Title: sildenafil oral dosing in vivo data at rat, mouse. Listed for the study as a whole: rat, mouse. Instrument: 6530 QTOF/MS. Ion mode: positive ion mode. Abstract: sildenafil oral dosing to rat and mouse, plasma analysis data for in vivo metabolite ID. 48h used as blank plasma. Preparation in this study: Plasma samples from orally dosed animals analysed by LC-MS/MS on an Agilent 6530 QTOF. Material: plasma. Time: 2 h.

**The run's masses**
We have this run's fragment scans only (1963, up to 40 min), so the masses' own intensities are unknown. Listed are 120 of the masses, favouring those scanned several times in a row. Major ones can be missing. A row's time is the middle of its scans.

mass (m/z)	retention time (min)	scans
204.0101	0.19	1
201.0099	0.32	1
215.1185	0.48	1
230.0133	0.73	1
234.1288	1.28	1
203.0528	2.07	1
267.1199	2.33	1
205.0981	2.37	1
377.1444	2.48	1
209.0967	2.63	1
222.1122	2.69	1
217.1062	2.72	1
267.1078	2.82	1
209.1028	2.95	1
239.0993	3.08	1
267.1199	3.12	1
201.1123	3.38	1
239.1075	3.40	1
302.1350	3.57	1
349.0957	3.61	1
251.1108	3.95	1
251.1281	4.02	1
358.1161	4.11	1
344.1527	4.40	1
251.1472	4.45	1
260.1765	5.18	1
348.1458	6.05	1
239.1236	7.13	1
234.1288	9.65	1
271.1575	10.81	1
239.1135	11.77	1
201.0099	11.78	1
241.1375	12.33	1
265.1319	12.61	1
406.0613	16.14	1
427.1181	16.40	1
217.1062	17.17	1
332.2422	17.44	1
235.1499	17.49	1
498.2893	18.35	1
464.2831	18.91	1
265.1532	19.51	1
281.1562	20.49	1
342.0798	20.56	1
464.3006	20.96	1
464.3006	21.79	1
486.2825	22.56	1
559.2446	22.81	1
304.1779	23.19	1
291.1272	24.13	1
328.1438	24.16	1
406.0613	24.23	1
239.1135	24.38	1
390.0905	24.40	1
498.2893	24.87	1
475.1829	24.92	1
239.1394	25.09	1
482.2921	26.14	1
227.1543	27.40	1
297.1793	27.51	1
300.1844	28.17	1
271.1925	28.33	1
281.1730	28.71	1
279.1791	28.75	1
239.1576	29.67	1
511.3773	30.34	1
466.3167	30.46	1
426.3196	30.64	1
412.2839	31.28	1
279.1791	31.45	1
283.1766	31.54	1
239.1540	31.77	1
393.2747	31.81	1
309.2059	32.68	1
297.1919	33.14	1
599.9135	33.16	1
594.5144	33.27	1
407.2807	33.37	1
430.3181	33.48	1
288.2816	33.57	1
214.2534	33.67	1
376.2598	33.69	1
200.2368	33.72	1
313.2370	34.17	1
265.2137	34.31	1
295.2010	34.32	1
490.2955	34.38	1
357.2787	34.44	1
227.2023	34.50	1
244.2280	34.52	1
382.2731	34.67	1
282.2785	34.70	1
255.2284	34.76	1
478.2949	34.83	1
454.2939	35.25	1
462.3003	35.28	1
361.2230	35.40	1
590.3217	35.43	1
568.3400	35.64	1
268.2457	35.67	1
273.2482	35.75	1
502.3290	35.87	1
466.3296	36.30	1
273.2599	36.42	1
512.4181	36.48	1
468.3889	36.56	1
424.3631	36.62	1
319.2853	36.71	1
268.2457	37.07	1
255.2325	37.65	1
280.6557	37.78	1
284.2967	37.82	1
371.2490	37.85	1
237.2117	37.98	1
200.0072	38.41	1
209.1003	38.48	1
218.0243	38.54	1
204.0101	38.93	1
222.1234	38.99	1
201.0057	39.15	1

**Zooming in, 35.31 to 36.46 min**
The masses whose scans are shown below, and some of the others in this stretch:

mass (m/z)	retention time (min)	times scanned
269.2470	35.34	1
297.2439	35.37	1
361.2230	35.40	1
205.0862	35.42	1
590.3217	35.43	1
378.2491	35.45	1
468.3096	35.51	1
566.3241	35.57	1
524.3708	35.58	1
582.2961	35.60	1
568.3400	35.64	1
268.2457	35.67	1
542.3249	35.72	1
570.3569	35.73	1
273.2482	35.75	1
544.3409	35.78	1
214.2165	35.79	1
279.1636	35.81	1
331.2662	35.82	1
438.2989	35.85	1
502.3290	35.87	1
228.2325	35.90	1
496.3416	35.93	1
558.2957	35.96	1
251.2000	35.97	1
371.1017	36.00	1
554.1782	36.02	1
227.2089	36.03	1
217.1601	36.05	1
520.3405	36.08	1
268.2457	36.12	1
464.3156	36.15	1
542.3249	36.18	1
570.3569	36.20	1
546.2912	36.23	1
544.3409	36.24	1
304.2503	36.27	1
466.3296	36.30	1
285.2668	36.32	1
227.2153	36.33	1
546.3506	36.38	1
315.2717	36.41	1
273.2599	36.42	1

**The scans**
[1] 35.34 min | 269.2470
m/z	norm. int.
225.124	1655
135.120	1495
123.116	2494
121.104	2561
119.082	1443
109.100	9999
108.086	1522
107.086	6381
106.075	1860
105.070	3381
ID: Best ion formula, uncertain: C17H33O2+. Some main peaks are unassigned, so the spectrum may be mixed.

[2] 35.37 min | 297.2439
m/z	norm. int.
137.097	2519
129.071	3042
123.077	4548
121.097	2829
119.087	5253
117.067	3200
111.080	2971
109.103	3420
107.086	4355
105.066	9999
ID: Best ion formula, uncertain: C18H33O3+. Some main peaks are unassigned, so the spectrum may be mixed.

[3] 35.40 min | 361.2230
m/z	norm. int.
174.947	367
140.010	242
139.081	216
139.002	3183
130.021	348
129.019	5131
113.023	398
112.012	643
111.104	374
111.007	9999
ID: Best ion formula, uncertain: C18H33O7+. This spectrum alone may not be enough to confirm it. (p = 0.57).
Peaks:
111.007 = C5H3O3+
129.019 = C5H5O4+
Chance of each structure for C18H32O7 [M+H]+:
Tributyl citrate, CCCCOC(=O)CC(O)(CC(=O)OCCCC)C(=O)OCCCC, p=0.47
something else, p=0.53

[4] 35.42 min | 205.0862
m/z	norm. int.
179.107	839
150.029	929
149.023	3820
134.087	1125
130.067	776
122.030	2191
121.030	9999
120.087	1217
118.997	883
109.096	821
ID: C12H13O3+; most likely C12H12O3 as [M+H]+. No structure assigned. Some main peaks are unassigned, so the spectrum may be mixed.

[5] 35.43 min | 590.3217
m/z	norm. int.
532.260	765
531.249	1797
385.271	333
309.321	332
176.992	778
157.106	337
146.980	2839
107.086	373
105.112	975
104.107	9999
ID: A weak lead: LPC 22:6, C30H50NO7P, [M+Na]+. (p = 0.55).
Peaks:
104.107 = C5H14NO+
176.992 = C3H7NaO5P+
531.249 = C27H41NaO7P+ (loss of C3H9N)

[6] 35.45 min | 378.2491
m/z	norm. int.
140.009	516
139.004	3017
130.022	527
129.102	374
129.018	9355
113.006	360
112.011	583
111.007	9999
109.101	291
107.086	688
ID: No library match. Formula: undetermined. Low-mass fragments fit 111.007 C5H3O3+, 107.086 C8H11+.

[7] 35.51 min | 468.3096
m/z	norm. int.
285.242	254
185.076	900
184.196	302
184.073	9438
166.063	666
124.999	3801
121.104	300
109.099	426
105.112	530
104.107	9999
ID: LPC 14:0, C22H46NO7P, [M+H]+; lysophosphatidylcholine by its class-specific fragments. Branching and the place of the chain on the backbone are not determined.
Peaks:
104.107 = C5H14NO+
124.999 = C2H6O4P+
166.063 = C5H13NO3P+
184.073 = C5H15NO4P+

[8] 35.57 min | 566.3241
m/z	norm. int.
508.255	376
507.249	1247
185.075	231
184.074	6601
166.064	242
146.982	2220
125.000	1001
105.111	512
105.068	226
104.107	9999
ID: A weak lead: LPC 20:4, C28H50NO7P, [M+Na]+. (p = 0.56).
Peaks:
104.107 = C5H14NO+
146.982 = C2H5NaO4P+
507.249 = C25H41NaO7P+ (loss of C3H9N)

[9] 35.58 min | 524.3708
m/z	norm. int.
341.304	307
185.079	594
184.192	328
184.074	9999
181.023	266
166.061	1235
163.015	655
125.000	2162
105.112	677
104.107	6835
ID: LPC 18:0, C26H54NO7P, [M+H]+; lysophosphatidylcholine by its class-specific fragments.
Peaks:
104.107 = C5H14NO+
125.000 = C2H6O4P+
163.015 = C5H8O4P+
184.074 = C5H15NO4P+

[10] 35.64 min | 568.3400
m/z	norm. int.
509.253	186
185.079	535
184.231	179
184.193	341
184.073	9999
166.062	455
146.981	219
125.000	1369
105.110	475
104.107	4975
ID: C30H51NO7P+; most likely C30H50NO7P as [M+H]+. No structure assigned. (p = 0.84). Likely class: Glycerophospholipids.
Peaks:
104.107 = C5H14NO+
125.000 = C2H6O4P+
184.073 = C5H15NO4P+

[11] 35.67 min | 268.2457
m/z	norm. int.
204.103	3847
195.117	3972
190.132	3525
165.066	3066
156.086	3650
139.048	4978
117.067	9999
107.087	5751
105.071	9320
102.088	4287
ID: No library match. Formula: undetermined.

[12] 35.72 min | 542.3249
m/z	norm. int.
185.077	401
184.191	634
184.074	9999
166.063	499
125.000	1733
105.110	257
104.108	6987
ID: lysophosphatidylcholine; LPC 20:5; C28H48NO7P; [M+H]+. The chain is known only by its carbons and double bonds.
Peaks:
104.108 = C5H14NO+
125.000 = C2H6O4P+
166.063 = C5H13NO3P+
184.074 = C5H15NO4P+

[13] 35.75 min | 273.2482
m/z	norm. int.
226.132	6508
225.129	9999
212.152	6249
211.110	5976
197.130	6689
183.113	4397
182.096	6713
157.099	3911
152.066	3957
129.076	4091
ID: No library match. Formula: undetermined.

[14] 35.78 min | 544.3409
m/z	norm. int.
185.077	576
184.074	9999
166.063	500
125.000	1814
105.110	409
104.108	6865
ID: Fragments are those of a lysophosphatidylcholine. Mass fits LPC 20:4, C28H50NO7P, as [M+H]+.
Peaks:
104.108 = C5H14NO+
125.000 = C2H6O4P+
166.063 = C5H13NO3P+
184.074 = C5H15NO4P+

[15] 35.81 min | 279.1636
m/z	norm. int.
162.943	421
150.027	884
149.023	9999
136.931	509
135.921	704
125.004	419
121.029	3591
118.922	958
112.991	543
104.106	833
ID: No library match. Tentative formulas, best first: C13H27O4S+, score 0.17.

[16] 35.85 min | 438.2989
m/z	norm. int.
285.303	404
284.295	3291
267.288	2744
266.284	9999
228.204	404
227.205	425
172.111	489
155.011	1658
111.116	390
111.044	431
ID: Ion formula C21H45NO6P+; adduct and structure open. This scan alone may not settle the call. (p = 0.94).
Peaks:
111.044 = C6H7O2+
155.011 = C3H8O5P+
266.284 = C18H36N+
284.295 = C18H38NO+

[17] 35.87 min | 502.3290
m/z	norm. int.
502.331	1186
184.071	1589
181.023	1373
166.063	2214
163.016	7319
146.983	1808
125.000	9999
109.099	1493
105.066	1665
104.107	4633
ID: Best ion formula, uncertain: C26H49NO6P+. (p = 0.60).
Peaks:
104.107 = C5H14NO+
125.000 = C2H6O4P+
163.016 = C5H8O4P+
166.063 = C5H13NO3P+
502.331 = C26H49NO6P+ (precursor)

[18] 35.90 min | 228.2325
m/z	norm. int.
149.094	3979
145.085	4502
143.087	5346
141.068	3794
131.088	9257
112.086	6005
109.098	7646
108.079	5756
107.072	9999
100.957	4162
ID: Best ion formula, uncertain: C14H30NO+. Some main peaks are unassigned, so the spectrum may be mixed.

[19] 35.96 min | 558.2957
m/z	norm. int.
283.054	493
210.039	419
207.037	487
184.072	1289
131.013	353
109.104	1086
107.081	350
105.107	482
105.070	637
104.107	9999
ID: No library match. Formula: undetermined. Low-mass fragments fit 105.070 C8H9+, 104.107 C5H14NO+.

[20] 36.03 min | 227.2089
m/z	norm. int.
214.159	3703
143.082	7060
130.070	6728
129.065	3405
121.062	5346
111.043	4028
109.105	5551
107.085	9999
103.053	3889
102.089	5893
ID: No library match. Formula: undetermined.

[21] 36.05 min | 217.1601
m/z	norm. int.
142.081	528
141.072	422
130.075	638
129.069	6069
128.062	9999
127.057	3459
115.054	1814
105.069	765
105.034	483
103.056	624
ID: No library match. Formula: undetermined. Low-mass fragments fit 129.069 C10H9+, 115.054 C9H7+.

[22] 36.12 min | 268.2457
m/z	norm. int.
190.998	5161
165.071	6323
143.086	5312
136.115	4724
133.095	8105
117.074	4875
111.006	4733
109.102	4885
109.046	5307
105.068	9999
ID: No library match. Formula: undetermined.

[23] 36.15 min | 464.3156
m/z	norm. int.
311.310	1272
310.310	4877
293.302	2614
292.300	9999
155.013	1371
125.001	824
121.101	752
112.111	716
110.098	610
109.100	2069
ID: A weak lead: LPE O-18:2, C23H46NO6P, [M+H]+. This scan alone may not settle the call. (p = 0.69).
Peaks:
121.101 = C9H13+
292.300 = C20H38N+
310.310 = C20H40NO+

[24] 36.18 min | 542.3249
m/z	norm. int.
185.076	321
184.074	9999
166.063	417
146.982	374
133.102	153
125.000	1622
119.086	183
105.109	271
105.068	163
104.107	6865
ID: Probably LPC 20:5, C28H48NO7P, as [M+H]+. (p = 0.82).
Peaks:
104.107 = C5H14NO+
125.000 = C2H6O4P+
166.063 = C5H13NO3P+
184.074 = C5H15NO4P+

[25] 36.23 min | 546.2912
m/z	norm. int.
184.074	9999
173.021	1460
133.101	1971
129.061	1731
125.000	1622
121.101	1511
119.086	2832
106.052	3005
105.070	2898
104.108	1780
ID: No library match. Formula: undetermined. Low-mass fragments fit 133.101 C10H13+, 121.101 C9H13+, 119.086 C9H11+, 105.070 C8H9+, 104.108 C5H14NO+.

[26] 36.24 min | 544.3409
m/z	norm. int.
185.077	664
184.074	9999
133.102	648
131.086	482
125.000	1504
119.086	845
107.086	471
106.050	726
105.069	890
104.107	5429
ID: lysophosphatidylcholine; LPC 20:4; C28H50NO7P; [M+H]+.
Peaks:
104.107 = C5H14NO+
105.069 = C8H9+
106.050 = C3H8NO3+
107.086 = C8H11+
119.086 = C9H11+
125.000 = C2H6O4P+
131.086 = C10H11+
133.102 = C10H13+
184.074 = C5H15NO4P+

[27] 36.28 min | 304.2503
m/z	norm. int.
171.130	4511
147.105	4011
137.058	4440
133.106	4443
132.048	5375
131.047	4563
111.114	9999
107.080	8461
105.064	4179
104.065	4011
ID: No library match. Formula: undetermined.

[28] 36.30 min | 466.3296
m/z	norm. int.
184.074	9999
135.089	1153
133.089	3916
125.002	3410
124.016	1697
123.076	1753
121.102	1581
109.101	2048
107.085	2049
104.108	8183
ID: C23H49NO6P+; most likely C23H48NO6P as [M+H]+. No structure assigned. (p = 0.74).
Peaks:
104.108 = C5H14NO+
107.085 = C8H11+
109.101 = C8H13+
121.102 = C9H13+
124.016 = C2H7NO3P+
184.074 = C5H15NO4P+

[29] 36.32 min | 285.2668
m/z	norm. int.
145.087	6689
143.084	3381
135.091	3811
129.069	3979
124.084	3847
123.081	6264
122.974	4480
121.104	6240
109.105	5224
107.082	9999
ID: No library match. Formula: undetermined.

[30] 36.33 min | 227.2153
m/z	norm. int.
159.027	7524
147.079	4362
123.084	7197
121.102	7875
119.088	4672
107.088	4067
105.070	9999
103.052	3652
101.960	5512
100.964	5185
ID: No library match. Formula: undetermined.

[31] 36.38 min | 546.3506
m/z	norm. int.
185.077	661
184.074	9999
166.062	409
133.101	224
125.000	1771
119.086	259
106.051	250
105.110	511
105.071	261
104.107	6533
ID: Best ion formula, uncertain: C26H54NNaO7P+. This ion alone may not settle the call. (p = 0.70).
Peaks:
104.107 = C5H14NO+

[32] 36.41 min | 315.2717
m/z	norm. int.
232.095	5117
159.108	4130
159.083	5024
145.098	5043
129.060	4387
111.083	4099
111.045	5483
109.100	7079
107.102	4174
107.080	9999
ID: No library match. Formula: undetermined.

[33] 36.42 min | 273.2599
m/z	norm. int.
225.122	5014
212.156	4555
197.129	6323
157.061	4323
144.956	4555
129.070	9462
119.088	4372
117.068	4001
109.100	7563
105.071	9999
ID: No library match. Formula: undetermined. Low-mass fragments fit 105.071 C8H9+.

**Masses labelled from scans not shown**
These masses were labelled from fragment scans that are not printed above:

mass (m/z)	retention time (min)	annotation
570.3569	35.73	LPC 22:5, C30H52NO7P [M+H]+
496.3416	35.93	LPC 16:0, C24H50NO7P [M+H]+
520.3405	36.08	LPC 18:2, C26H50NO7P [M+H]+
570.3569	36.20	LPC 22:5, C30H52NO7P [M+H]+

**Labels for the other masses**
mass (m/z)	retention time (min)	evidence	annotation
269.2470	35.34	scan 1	tentatively C17H33O2+ (the spectrum may be mixed)
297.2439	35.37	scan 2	tentatively C18H33O3+ (the spectrum may be mixed)
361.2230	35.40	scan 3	tentatively C18H33O7+
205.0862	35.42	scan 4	probably C12H12O3 [M+H]+ (the spectrum may be mixed)
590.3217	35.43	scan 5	tentatively LPC 22:6, C30H50NO7P [M+Na]+
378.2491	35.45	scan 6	unknown
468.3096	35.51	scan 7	LPC 14:0, C22H46NO7P [M+H]+
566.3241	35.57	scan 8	tentatively LPC 20:4, C28H50NO7P [M+Na]+
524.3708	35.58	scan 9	LPC 18:0, C26H54NO7P [M+H]+
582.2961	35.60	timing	probably [M+K]+ of the molecule that gives 566.3241 (tentatively LPC 20:4)
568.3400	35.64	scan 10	probably C30H50NO7P [M+H]+
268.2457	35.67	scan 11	unknown
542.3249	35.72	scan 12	LPC 20:5, C28H48NO7P [M+H]+
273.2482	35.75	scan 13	unknown
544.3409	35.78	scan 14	LPC 20:4, C28H50NO7P [M+H]+
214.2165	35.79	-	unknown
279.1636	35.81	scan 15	unknown
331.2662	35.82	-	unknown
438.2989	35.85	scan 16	probably C21H45NO6P+
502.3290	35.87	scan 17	tentatively C26H49NO6P+
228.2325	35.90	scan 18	tentatively C14H30NO+ (the spectrum may be mixed)
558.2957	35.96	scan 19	unknown
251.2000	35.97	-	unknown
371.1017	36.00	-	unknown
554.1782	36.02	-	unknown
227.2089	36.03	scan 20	unknown
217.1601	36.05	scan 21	unknown
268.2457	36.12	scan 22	unknown
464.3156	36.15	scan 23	tentatively LPE O-18:2, C23H46NO6P [M+H]+
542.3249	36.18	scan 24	likely LPC 20:5, C28H48NO7P [M+H]+
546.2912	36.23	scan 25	unknown
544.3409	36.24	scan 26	LPC 20:4, C28H50NO7P [M+H]+
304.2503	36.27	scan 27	unknown
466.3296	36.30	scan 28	probably C23H48NO6P [M+H]+
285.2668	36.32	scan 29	unknown
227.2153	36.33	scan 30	unknown
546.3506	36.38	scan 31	tentatively C26H54NNaO7P+
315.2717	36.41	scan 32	unknown
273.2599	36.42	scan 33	unknown

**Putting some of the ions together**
- At 35.57 min, 2 masses probably come from one molecule, tentatively LPC 20:4 (C28H50NO7P): 566.3241 [M+Na]+ and 582.2961 [M+K]+.